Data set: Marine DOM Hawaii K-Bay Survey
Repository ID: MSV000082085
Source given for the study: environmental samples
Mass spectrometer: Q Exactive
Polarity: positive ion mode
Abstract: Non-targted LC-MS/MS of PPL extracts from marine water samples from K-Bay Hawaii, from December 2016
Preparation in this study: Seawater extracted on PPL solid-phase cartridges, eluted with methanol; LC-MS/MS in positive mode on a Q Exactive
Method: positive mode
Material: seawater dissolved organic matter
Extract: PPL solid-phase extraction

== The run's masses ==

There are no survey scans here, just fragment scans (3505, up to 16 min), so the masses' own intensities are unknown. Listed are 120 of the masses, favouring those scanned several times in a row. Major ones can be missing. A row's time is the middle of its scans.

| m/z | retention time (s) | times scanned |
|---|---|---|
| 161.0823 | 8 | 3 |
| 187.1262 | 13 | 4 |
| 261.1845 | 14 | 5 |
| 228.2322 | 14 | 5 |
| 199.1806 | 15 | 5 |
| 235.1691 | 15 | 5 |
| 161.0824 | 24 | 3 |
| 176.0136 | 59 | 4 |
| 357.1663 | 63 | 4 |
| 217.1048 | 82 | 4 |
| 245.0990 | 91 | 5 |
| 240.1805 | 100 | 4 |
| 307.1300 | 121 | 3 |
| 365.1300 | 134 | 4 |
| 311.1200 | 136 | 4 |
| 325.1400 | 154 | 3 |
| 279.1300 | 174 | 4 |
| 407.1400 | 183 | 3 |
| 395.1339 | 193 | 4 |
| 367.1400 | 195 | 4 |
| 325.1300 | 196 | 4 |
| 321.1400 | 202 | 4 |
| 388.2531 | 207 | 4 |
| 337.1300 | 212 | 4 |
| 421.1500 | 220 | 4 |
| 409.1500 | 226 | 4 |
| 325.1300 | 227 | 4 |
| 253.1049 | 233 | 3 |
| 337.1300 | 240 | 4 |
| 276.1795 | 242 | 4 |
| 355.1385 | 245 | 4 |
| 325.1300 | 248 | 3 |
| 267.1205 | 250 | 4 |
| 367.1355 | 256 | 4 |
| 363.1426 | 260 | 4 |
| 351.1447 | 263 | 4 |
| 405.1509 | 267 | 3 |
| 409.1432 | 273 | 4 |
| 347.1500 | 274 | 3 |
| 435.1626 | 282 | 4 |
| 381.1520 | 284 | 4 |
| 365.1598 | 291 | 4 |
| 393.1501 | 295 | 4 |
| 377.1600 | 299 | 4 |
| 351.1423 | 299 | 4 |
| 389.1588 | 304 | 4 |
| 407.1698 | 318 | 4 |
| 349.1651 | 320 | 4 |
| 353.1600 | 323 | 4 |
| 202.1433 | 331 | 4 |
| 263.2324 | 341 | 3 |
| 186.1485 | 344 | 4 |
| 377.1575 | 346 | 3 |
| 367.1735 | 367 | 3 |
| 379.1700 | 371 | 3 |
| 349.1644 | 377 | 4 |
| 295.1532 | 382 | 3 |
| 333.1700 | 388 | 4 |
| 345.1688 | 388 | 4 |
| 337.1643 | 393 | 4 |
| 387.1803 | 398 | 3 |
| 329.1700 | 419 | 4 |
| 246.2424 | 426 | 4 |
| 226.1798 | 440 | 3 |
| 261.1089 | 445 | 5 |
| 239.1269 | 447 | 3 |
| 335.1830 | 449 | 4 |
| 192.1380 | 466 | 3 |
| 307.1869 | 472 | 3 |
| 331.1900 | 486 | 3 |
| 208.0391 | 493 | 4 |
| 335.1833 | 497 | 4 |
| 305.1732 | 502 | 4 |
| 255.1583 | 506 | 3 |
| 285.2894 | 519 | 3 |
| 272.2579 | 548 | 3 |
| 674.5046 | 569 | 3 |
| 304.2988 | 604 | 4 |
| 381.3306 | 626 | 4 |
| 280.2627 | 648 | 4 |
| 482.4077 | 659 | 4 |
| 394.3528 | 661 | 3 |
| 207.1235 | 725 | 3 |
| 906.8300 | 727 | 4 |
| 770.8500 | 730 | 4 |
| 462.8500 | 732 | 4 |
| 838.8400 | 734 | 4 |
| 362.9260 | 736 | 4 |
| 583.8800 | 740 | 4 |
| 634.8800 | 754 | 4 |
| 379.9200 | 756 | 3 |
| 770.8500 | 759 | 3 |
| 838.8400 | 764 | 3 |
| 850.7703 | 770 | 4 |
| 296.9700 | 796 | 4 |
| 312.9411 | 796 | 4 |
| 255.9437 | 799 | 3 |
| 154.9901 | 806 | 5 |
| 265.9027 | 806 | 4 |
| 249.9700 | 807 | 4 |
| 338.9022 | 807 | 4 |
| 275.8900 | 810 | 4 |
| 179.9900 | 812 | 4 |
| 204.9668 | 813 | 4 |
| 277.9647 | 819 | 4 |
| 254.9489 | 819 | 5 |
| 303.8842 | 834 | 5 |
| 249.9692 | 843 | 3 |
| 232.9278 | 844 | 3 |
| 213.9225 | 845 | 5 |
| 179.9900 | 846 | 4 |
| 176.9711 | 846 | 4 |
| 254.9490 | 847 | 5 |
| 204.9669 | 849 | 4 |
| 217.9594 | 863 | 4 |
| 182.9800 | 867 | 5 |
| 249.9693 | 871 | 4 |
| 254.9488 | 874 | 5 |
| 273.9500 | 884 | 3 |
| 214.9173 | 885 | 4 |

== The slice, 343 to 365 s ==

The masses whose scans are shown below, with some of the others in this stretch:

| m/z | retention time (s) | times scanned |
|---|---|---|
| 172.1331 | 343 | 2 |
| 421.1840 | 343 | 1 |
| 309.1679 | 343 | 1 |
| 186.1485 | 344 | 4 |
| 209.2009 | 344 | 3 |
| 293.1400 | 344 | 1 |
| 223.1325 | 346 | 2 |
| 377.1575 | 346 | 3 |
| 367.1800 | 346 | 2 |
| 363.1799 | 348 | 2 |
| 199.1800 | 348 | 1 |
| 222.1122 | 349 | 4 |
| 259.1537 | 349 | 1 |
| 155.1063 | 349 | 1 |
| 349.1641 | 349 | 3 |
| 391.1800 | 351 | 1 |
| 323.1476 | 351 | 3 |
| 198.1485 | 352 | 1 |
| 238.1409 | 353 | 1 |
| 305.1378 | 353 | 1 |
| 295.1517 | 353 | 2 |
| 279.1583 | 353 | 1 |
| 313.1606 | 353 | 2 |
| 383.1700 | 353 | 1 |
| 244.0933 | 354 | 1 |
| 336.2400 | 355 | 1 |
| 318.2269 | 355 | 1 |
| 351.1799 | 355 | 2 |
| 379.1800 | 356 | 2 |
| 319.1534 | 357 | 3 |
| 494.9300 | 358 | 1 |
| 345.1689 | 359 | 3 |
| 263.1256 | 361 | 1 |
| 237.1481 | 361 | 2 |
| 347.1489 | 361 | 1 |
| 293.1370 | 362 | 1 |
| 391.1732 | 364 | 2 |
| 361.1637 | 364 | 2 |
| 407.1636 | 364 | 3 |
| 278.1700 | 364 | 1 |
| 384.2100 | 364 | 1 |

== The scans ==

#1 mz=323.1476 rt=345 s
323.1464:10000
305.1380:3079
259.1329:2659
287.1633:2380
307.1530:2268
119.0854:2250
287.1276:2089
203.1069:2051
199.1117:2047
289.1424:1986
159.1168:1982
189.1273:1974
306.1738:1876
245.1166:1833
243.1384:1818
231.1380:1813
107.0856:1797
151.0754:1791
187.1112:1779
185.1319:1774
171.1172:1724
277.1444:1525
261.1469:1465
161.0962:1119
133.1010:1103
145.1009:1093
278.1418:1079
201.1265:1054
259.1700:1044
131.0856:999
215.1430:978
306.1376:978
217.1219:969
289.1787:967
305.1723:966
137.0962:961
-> C17H23O6+; most likely C17H22O6 as [M+H]+. No structure assigned. Confidence 0.70.
Annotated peaks:
  323.1464 C17H23O6+ precursor
  305.1380 C17H21O5+
  287.1276 C17H19O4+
  277.1444 C16H21O4+
  261.1469 C16H21O3+
  259.1329 C16H19O3+
  245.1166 C15H17O3+
  243.1384 C16H19O2+
  231.1380 C15H19O2+
  217.1219 C14H17O2+
  215.1430 C15H19O+
  203.1069 C13H15O2+
  201.1265 C14H17O+
  199.1117 C14H15O+
  189.1273 C13H17O+
  187.1112 C13H15O+
  185.1319 C14H17+
  171.1172 C13H15+
  161.0962 C11H13O+
  159.1168 C12H15+
  151.0754 C9H11O2+
  145.1009 C11H13+
  137.0962 C9H13O+
  133.1010 C10H13+
  131.0856 C10H11+
  119.0854 C9H11+
  107.0856 C8H11+

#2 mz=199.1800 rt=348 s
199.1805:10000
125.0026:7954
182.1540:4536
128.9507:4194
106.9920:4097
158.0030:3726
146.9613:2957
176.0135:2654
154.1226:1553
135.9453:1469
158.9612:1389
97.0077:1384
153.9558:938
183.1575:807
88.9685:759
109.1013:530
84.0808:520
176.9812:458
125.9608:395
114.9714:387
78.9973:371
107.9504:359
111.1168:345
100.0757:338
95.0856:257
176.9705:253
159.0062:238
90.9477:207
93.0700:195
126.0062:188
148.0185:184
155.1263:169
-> Tentative composition C11H23N2O+. The call may need more than this one scan. Some main peaks are unassigned, so the spectrum may be mixed.

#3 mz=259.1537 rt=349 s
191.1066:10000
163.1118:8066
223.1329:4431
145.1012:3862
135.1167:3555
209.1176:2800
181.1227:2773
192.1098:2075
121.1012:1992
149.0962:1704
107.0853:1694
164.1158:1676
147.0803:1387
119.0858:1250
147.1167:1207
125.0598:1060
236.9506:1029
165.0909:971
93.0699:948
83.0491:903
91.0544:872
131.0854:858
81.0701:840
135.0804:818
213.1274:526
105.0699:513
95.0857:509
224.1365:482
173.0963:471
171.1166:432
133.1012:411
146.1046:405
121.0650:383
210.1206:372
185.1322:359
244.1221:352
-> C13H23O5+; most likely C13H22O5 as [M+H]+. No structure assigned. Confidence 0.94.
Annotated peaks:
  223.1329 C13H19O3+
  209.1176 C12H17O3+
  191.1066 C12H15O2+
  181.1227 C11H17O2+
  173.0963 C12H13O+
  165.0909 C10H13O2+
  163.1118 C11H15O+
  149.0962 C10H13O+
  147.1167 C11H15+
  147.0803 C10H11O+
  145.1012 C11H13+
  135.1167 C10H15+
  135.0804 C9H11O+
  133.1012 C10H13+
  131.0854 C10H11+
  125.0598 C7H9O2+
  121.1012 C9H13+
  119.0858 C9H11+
  107.0853 C8H11+
  105.0699 C8H9+
  95.0857 C7H11+
  93.0699 C7H9+
  91.0544 C7H7+
  83.0491 C5H7O+
  81.0701 C6H9+

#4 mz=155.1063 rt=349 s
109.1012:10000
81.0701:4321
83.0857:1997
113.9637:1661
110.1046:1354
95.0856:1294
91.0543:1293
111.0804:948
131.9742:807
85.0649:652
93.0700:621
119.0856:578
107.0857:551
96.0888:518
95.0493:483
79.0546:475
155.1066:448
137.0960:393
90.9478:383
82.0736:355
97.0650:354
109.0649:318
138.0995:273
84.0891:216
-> C9H15O2+; most likely C9H14O2 as [M+H]+. No structure assigned. Confidence 0.90.
Annotated peaks:
  155.1066 C9H15O2+ precursor
  119.0856 C9H11+
  111.0804 C7H11O+
  109.1012 C8H13+
  107.0857 C8H11+
  95.0856 C7H11+
  95.0493 C6H7O+
  93.0700 C7H9+
  91.0543 C7H7+
  85.0649 C5H9O+
  83.0857 C6H11+
  81.0701 C6H9+
  79.0546 C6H7+
Possible structures for C9H14O2 [M+H]+ (probability):
  0.06 3-ethyl-2-ethylidenepentanedial, CC=C(C=O)C(CC)CC=O
  0.03 5,5-dimethyl-3-methylideneoxepan-2-one, C=C1CC(C)(C)CCOC1=O
  0.03 3-methylidene-4-propan-2-yloxan-2-one, C=C1C(=O)OCCC1C(C)C
  0.88 none of these

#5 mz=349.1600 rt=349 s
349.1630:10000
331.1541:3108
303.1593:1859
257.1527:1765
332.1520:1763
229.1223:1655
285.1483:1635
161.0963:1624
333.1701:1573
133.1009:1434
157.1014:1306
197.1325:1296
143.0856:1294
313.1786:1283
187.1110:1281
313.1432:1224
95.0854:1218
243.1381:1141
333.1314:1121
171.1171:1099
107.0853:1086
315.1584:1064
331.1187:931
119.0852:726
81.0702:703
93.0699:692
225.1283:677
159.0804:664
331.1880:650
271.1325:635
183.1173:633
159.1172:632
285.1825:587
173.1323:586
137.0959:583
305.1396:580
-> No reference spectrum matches. No formula scored well. By mass alone: 173.1323 C13H17+, 171.1171 C13H15+, 159.1172 C12H15+, 157.1014 C12H13+, 143.0856 C11H11+, 133.1009 C10H13+, 119.0852 C9H11+, 107.0853 C8H11+, 95.0854 C7H11+, 93.0699 C7H9+, 81.0702 C6H9+.

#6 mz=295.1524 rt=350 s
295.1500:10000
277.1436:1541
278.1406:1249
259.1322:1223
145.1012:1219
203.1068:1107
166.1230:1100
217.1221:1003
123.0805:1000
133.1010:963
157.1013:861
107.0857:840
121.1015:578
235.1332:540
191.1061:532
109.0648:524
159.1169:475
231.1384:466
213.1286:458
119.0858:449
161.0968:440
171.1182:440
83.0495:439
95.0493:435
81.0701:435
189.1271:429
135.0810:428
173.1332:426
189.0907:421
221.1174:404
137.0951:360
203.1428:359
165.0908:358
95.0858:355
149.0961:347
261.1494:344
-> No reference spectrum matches. No formula scored well. Precursor loses H2O to 277.1436, 2 H2O to 259.1322, C2H4O2 to 235.1332, C6H10O5 to 133.1010. By mass alone: 159.1169 C12H15+, 157.1013 C12H13+, 145.1012 C11H13+, 133.1010 C10H13+, 121.1015 C9H13+, 119.0858 C9H11+, 107.0857 C8H11+, 95.0858 C7H11+, 81.0701 C6H9+.

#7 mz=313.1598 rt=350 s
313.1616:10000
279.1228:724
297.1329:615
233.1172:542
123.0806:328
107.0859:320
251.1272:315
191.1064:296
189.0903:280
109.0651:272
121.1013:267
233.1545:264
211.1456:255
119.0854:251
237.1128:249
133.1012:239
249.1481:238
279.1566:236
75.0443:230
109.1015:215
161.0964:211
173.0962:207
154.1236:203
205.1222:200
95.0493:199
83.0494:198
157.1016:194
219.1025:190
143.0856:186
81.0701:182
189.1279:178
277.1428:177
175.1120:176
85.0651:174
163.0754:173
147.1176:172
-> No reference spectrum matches. No formula scored well. By mass alone: 154.1236 C9H16NO+, 147.1176 C11H15+, 143.0856 C11H11+, 133.1012 C10H13+, 121.1013 C9H13+, 119.0854 C9H11+, 109.1015 C8H13+, 107.0859 C8H11+, 81.0701 C6H9+, 75.0443 C3H7O2+.

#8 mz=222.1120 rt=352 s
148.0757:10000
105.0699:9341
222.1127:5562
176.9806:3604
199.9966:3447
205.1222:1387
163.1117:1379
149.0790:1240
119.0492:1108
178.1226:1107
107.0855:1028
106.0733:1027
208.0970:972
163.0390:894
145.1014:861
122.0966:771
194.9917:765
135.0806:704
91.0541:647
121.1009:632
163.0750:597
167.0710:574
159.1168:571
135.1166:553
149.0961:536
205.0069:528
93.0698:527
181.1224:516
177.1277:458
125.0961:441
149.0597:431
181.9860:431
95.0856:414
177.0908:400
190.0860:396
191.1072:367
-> C12H16NO3+; most likely C12H15NO3 as [M+H]+. No structure assigned. Confidence 0.99.
Annotated peaks:
  222.1127 C12H16NO3+ precursor
  208.0970 C11H14NO3+
  178.1226 C11H16NO+
  177.0908 C11H13O2+
  167.0710 C9H11O3+
  163.1117 C11H15O+
  163.0750 C10H11O2+
  163.0390 C9H7O3+
  149.0961 C10H13O+
  149.0597 C9H9O2+
  148.0757 C9H10NO+
  145.1014 C11H13+
  135.1166 C10H15+
  135.0806 C9H11O+
  125.0961 C8H13O+
  122.0966 C8H12N+
  121.1009 C9H13+
  119.0492 C8H7O+
  107.0855 C8H11+
  105.0699 C8H9+
  95.0856 C7H11+
  93.0698 C7H9+
  91.0541 C7H7+

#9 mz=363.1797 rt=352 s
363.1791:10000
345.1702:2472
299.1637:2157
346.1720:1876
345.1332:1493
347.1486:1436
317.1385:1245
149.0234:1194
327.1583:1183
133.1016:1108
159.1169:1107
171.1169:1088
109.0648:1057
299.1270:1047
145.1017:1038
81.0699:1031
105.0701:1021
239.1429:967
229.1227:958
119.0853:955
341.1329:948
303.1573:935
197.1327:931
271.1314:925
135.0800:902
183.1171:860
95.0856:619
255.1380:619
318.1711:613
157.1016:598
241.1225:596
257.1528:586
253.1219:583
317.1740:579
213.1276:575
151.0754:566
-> C20H27O6+; most likely C20H26O6 as [M+H]+. No structure assigned. Confidence 0.86.
Annotated peaks:
  363.1791 C20H27O6+ precursor
  347.1486 C19H23O6+
  345.1702 C20H25O5+
  327.1583 C20H23O4+
  317.1740 C19H25O4+
  317.1385 C18H21O5+
  303.1573 C18H23O4+
  299.1637 C19H23O3+
  299.1270 C18H19O4+
  271.1314 C17H19O3+
  257.1528 C17H21O2+
  255.1380 C17H19O2+
  253.1219 C17H17O2+
  241.1225 C16H17O2+
  239.1429 C17H19O+
  229.1227 C15H17O2+
  213.1276 C15H17O+
  197.1327 C15H17+
  183.1171 C14H15+
  171.1169 C13H15+
  159.1169 C12H15+
  157.1016 C12H13+
  151.0754 C9H11O2+
  149.0234 C8H5O3+
  145.1017 C11H13+
  135.0800 C9H11O+
  133.1016 C10H13+
  119.0853 C9H11+
  109.0648 C7H9O+
  105.0701 C8H9+
  95.0856 C7H11+
  81.0699 C6H9+

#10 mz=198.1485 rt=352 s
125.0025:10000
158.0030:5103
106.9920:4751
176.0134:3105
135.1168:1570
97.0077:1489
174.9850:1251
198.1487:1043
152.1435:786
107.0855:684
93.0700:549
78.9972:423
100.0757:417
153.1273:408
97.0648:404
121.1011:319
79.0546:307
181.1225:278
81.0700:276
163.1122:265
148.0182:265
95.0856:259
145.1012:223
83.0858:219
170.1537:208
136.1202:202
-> Tentative composition C11H20NO2+. A better scan would help confirm this. Some main peaks are unassigned, so the spectrum may be mixed.

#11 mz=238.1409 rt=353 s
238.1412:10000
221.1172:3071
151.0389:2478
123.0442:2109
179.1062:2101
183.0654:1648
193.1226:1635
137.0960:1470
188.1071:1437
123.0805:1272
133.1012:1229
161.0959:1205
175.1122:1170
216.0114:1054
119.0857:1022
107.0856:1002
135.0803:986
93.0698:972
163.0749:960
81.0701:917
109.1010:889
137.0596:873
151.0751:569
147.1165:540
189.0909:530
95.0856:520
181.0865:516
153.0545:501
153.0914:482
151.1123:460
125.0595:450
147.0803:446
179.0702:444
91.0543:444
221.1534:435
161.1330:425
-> C11H21NNaO3+; most likely C11H21NO3 as [M+Na]+. No structure assigned. Confidence 0.77.
Annotated peaks:
  238.1412 C11H21NNaO3+ precursor
  179.1062 C11H15O2+
  161.0959 C11H13O+
  153.0914 C9H13O2+
  151.1123 C10H15O+
  151.0751 C9H11O2+
  147.1165 C11H15+
  147.0803 C10H11O+
  137.0960 C9H13O+
  137.0596 C8H9O2+
  135.0803 C9H11O+
  133.1012 C10H13+
  125.0595 C7H9O2+
  123.0805 C8H11O+
  123.0442 C7H7O2+
  119.0857 C9H11+
  109.1010 C8H13+
  107.0856 C8H11+
  95.0856 C7H11+
  93.0698 C7H9+
  91.0543 C7H7+
  81.0701 C6H9+

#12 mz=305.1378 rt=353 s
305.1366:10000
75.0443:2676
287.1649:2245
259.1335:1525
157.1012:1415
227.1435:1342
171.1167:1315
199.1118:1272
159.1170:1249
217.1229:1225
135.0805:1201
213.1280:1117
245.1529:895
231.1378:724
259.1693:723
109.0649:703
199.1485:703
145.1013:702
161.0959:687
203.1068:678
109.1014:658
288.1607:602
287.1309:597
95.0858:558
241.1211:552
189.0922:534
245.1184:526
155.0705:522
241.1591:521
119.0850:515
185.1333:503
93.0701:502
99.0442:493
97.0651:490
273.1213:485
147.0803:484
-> Ion formula C17H21O5+; adduct and structure open. A better scan would help confirm this. Confidence 0.94.
Annotated peaks:
  305.1366 C17H21O5+ precursor
  259.1335 C16H19O3+
  245.1184 C15H17O3+
  241.1211 C16H17O2+
  231.1378 C15H19O2+
  227.1435 C16H19O+
  217.1229 C14H17O2+
  213.1280 C15H17O+
  203.1068 C13H15O2+
  199.1485 C15H19+
  199.1118 C14H15O+
  189.0922 C12H13O2+
  185.1333 C14H17+
  171.1167 C13H15+
  161.0959 C11H13O+
  159.1170 C12H15+
  157.1012 C12H13+
  155.0705 C8H11O3+
  147.0803 C10H11O+
  145.1013 C11H13+
  135.0805 C9H11O+
  119.0850 C9H11+
  109.1014 C8H13+
  109.0649 C7H9O+
  99.0442 C5H7O2+
  97.0651 C6H9O+
  95.0858 C7H11+
  93.0701 C7H9+
  75.0443 C3H7O2+

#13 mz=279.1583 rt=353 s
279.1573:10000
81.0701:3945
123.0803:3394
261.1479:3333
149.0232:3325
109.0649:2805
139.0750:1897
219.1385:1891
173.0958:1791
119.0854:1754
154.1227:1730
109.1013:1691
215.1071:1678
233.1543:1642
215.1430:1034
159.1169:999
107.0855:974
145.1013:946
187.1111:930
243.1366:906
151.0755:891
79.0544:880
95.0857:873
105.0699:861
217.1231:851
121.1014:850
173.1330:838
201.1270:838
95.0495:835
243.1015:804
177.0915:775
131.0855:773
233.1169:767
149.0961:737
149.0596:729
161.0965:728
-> Ion formula C16H23O4+; adduct and structure open. Confidence 0.99.
Annotated peaks:
  279.1573 C16H23O4+ precursor
  261.1479 C16H21O3+
  243.1366 C16H19O2+
  233.1543 C15H21O2+
  233.1169 C14H17O3+
  219.1385 C14H19O2+
  217.1231 C14H17O2+
  215.1430 C15H19O+
  215.1071 C14H15O2+
  201.1270 C14H17O+
  187.1111 C13H15O+
  177.0915 C11H13O2+
  173.1330 C13H17+
  173.0958 C12H13O+
  161.0965 C11H13O+
  159.1169 C12H15+
  151.0755 C9H11O2+
  149.0961 C10H13O+
  149.0596 C9H9O2+
  149.0232 C8H5O3+
  145.1013 C11H13+
  139.0750 C8H11O2+
  131.0855 C10H11+
  123.0803 C8H11O+
  121.1014 C9H13+
  119.0854 C9H11+
  109.1013 C8H13+
  109.0649 C7H9O+
  107.0855 C8H11+
  105.0699 C8H9+
  95.0857 C7H11+
  95.0495 C6H7O+
  81.0701 C6H9+
  79.0544 C6H7+

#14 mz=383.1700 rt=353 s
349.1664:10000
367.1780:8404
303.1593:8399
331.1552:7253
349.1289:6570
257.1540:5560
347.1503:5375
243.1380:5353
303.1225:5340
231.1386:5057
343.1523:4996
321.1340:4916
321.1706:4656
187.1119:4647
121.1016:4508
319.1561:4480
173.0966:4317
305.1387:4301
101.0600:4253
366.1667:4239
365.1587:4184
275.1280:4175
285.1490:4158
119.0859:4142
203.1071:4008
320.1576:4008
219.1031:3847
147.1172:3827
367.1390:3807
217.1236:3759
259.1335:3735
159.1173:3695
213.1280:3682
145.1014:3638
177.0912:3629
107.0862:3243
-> C19H27O8+; most likely C19H26O8 as [M+H]+. No structure assigned. Confidence 0.83.
Annotated peaks:
  367.1390 C18H23O8+
  366.1667 C19H26O7+•
  365.1587 C19H25O7+
  349.1289 C18H21O7+
  347.1503 C19H23O6+
  321.1706 C18H25O5+
  321.1340 C17H21O6+
  319.1561 C18H23O5+
  305.1387 C17H21O5+
  303.1593 C18H23O4+
  303.1225 C17H19O5+
  285.1490 C18H21O3+
  275.1280 C16H19O4+
  259.1335 C16H19O3+
  257.1540 C17H21O2+
  243.1380 C16H19O2+
  231.1386 C15H19O2+
  219.1031 C13H15O3+
  217.1236 C14H17O2+
  213.1280 C15H17O+
  203.1071 C13H15O2+
  187.1119 C13H15O+
  177.0912 C11H13O2+
  173.0966 C12H13O+
  159.1173 C12H15+
  147.1172 C11H15+
  145.1014 C11H13+
  121.1016 C9H13+
  119.0859 C9H11+
  107.0862 C8H11+
  101.0600 C5H9O2+

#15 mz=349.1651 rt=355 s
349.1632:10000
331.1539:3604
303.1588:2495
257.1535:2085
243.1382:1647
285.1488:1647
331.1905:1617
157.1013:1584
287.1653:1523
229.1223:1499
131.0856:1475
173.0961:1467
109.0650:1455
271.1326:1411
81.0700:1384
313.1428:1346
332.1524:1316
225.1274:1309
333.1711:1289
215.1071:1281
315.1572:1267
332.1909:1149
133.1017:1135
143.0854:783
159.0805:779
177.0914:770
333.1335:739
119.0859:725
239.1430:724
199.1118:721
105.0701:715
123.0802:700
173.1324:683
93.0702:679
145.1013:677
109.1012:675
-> C19H25O6+; most likely C19H24O6 as [M+H]+. No structure assigned. Confidence 0.83.
Annotated peaks:
  349.1632 C19H25O6+ precursor
  333.1335 C18H21O6+
  331.1539 C19H23O5+
  313.1428 C19H21O4+
  303.1588 C18H23O4+
  287.1653 C18H23O3+
  285.1488 C18H21O3+
  271.1326 C17H19O3+
  257.1535 C17H21O2+
  243.1382 C16H19O2+
  239.1430 C17H19O+
  229.1223 C15H17O2+
  225.1274 C16H17O+
  215.1071 C14H15O2+
  199.1118 C14H15O+
  177.0914 C11H13O2+
  173.1324 C13H17+
  173.0961 C12H13O+
  159.0805 C11H11O+
  157.1013 C12H13+
  145.1013 C11H13+
  143.0854 C11H11+
  133.1017 C10H13+
  131.0856 C10H11+
  123.0802 C8H11O+
  119.0859 C9H11+
  109.1012 C8H13+
  109.0650 C7H9O+
  105.0701 C8H9+
  93.0702 C7H9+
  81.0700 C6H9+

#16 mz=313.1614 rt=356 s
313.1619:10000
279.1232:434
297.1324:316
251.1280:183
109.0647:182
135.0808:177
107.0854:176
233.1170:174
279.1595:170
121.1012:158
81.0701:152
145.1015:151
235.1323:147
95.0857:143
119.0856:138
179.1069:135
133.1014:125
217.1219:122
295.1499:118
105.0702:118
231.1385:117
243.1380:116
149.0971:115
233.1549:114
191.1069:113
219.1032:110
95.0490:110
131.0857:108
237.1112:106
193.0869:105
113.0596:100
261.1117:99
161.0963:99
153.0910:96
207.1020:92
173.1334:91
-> Tentative composition C14H26NaO6+. Confidence 0.58.
Annotated peaks:
  313.1619 C14H26NaO6+ precursor
  297.1324 C13H22NaO6+
  295.1499 C14H24NaO5+
  235.1323 C14H19O3+
  217.1219 C14H17O2+
  207.1020 C12H15O3+
  193.0869 C11H13O3+
  191.1069 C12H15O2+
  179.1069 C11H15O2+
  173.1334 C13H17+
  161.0963 C11H13O+
  153.0910 C9H13O2+
  149.0971 C10H13O+
  145.1015 C11H13+
  135.0808 C9H11O+
  133.1014 C10H13+
  131.0857 C10H11+
  121.1012 C9H13+
  119.0856 C9H11+
  113.0596 C6H9O2+
  109.0647 C7H9O+
  107.0854 C8H11+
  105.0702 C8H9+
  95.0857 C7H11+
  95.0490 C6H7O+
  81.0701 C6H9+

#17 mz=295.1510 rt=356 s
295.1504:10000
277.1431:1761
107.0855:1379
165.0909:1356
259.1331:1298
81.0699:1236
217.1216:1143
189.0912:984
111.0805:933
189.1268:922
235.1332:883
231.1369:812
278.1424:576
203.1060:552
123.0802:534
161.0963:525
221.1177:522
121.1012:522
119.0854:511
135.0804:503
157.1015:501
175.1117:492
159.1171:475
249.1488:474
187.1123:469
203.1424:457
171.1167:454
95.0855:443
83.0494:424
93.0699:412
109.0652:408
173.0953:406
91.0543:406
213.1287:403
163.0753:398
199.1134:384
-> Tentative composition C14H24NaO5+. Confidence 0.60.
Annotated peaks:
  295.1504 C14H24NaO5+ precursor
  277.1431 C14H22NaO4+
  235.1332 C14H19O3+
  231.1369 C13H20NaO2+
  221.1177 C13H17O3+
  203.1424 C14H19O+
  203.1060 C13H15O2+
  189.1268 C13H17O+
  189.0912 C12H13O2+
  187.1123 C13H15O+
  175.1117 C12H15O+
  173.0953 C12H13O+
  171.1167 C13H15+
  165.0909 C10H13O2+
  161.0963 C11H13O+
  159.1171 C12H15+
  157.1015 C12H13+
  135.0804 C9H11O+
  123.0802 C8H11O+
  121.1012 C9H13+
  119.0854 C9H11+
  111.0805 C7H11O+
  109.0652 C7H9O+
  107.0855 C8H11+
  95.0855 C7H11+
  93.0699 C7H9+
  91.0543 C7H7+
  83.0494 C5H7O+
  81.0699 C6H9+

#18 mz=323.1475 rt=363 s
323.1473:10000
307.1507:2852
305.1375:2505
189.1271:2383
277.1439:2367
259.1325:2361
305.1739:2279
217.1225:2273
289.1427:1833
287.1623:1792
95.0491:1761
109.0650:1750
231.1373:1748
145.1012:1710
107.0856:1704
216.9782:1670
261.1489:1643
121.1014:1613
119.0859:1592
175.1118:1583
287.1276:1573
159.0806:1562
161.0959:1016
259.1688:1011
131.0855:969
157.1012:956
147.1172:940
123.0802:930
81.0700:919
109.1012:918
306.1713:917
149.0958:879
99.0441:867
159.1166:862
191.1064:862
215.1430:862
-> C17H23O6+; most likely C17H22O6 as [M+H]+. No structure assigned. A better scan would help confirm this. Confidence 0.77.
Annotated peaks:
  323.1473 C17H23O6+ precursor
  305.1375 C17H21O5+
  287.1276 C17H19O4+
  277.1439 C16H21O4+
  261.1489 C16H21O3+
  259.1325 C16H19O3+
  231.1373 C15H19O2+
  217.1225 C14H17O2+
  215.1430 C15H19O+
  191.1064 C12H15O2+
  189.1271 C13H17O+
  175.1118 C12H15O+
  161.0959 C11H13O+
  159.1166 C12H15+
  159.0806 C11H11O+
  157.1012 C12H13+
  149.0958 C10H13O+
  147.1172 C11H15+
  145.1012 C11H13+
  131.0855 C10H11+
  123.0802 C8H11O+
  121.1014 C9H13+
  119.0859 C9H11+
  109.1012 C8H13+
  109.0650 C7H9O+
  107.0856 C8H11+
  99.0441 C5H7O2+
  95.0491 C6H7O+
  81.0700 C6H9+

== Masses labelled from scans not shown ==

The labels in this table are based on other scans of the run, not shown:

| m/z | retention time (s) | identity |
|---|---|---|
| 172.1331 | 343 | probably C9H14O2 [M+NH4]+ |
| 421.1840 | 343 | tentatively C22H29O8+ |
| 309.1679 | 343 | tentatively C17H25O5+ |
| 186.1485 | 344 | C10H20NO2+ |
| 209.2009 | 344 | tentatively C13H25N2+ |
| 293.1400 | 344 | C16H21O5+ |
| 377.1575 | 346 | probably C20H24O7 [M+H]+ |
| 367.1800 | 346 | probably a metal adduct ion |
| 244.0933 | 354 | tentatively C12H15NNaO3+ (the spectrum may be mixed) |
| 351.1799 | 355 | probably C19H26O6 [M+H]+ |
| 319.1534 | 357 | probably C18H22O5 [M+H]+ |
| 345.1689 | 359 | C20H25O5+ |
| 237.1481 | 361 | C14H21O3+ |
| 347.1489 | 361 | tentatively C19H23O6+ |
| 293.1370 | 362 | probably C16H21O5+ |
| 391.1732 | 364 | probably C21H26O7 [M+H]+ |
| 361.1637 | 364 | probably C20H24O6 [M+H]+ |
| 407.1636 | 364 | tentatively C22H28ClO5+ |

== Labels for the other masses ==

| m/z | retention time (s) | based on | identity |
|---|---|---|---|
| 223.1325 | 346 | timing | probably [M+H-2H2O]+ of the molecule that gives 259.1537 (C13H22O5) |
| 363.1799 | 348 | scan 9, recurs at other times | probably C20H26O6 [M+H]+ (perhaps background, or a peak's tail) |
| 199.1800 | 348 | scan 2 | tentatively C11H23N2O+ (the spectrum may be mixed) |
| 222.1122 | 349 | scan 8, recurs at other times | probably C12H15NO3 [M+H]+ (perhaps background, or a peak's tail) |
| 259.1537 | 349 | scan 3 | probably C13H22O5 [M+H]+ |
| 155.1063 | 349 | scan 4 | probably C9H14O2 [M+H]+ |
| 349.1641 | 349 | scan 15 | probably C19H24O6 [M+H]+ |
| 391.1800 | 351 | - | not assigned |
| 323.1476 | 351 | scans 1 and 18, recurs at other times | probably C17H22O6 [M+H]+ (perhaps background, or a peak's tail) |
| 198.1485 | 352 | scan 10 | tentatively C11H20NO2+ (the spectrum may be mixed) |
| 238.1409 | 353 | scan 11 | probably C11H21NO3 [M+Na]+ |
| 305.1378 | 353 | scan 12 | probably C17H21O5+ |
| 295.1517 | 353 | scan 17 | tentatively C14H24NaO5+ |
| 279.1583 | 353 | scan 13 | C16H23O4+ |
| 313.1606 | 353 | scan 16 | tentatively C14H26NaO6+ |
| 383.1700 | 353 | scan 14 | probably C19H26O8 [M+H]+ |
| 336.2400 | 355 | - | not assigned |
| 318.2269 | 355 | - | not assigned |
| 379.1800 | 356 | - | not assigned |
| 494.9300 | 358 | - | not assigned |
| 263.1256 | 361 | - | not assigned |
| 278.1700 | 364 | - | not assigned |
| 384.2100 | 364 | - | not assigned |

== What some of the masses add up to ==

- At 349 s, 2 masses probably come from one molecule, C13H22O5: 259.1537 [M+H]+ and 223.1325 [M+H-2H2O]+.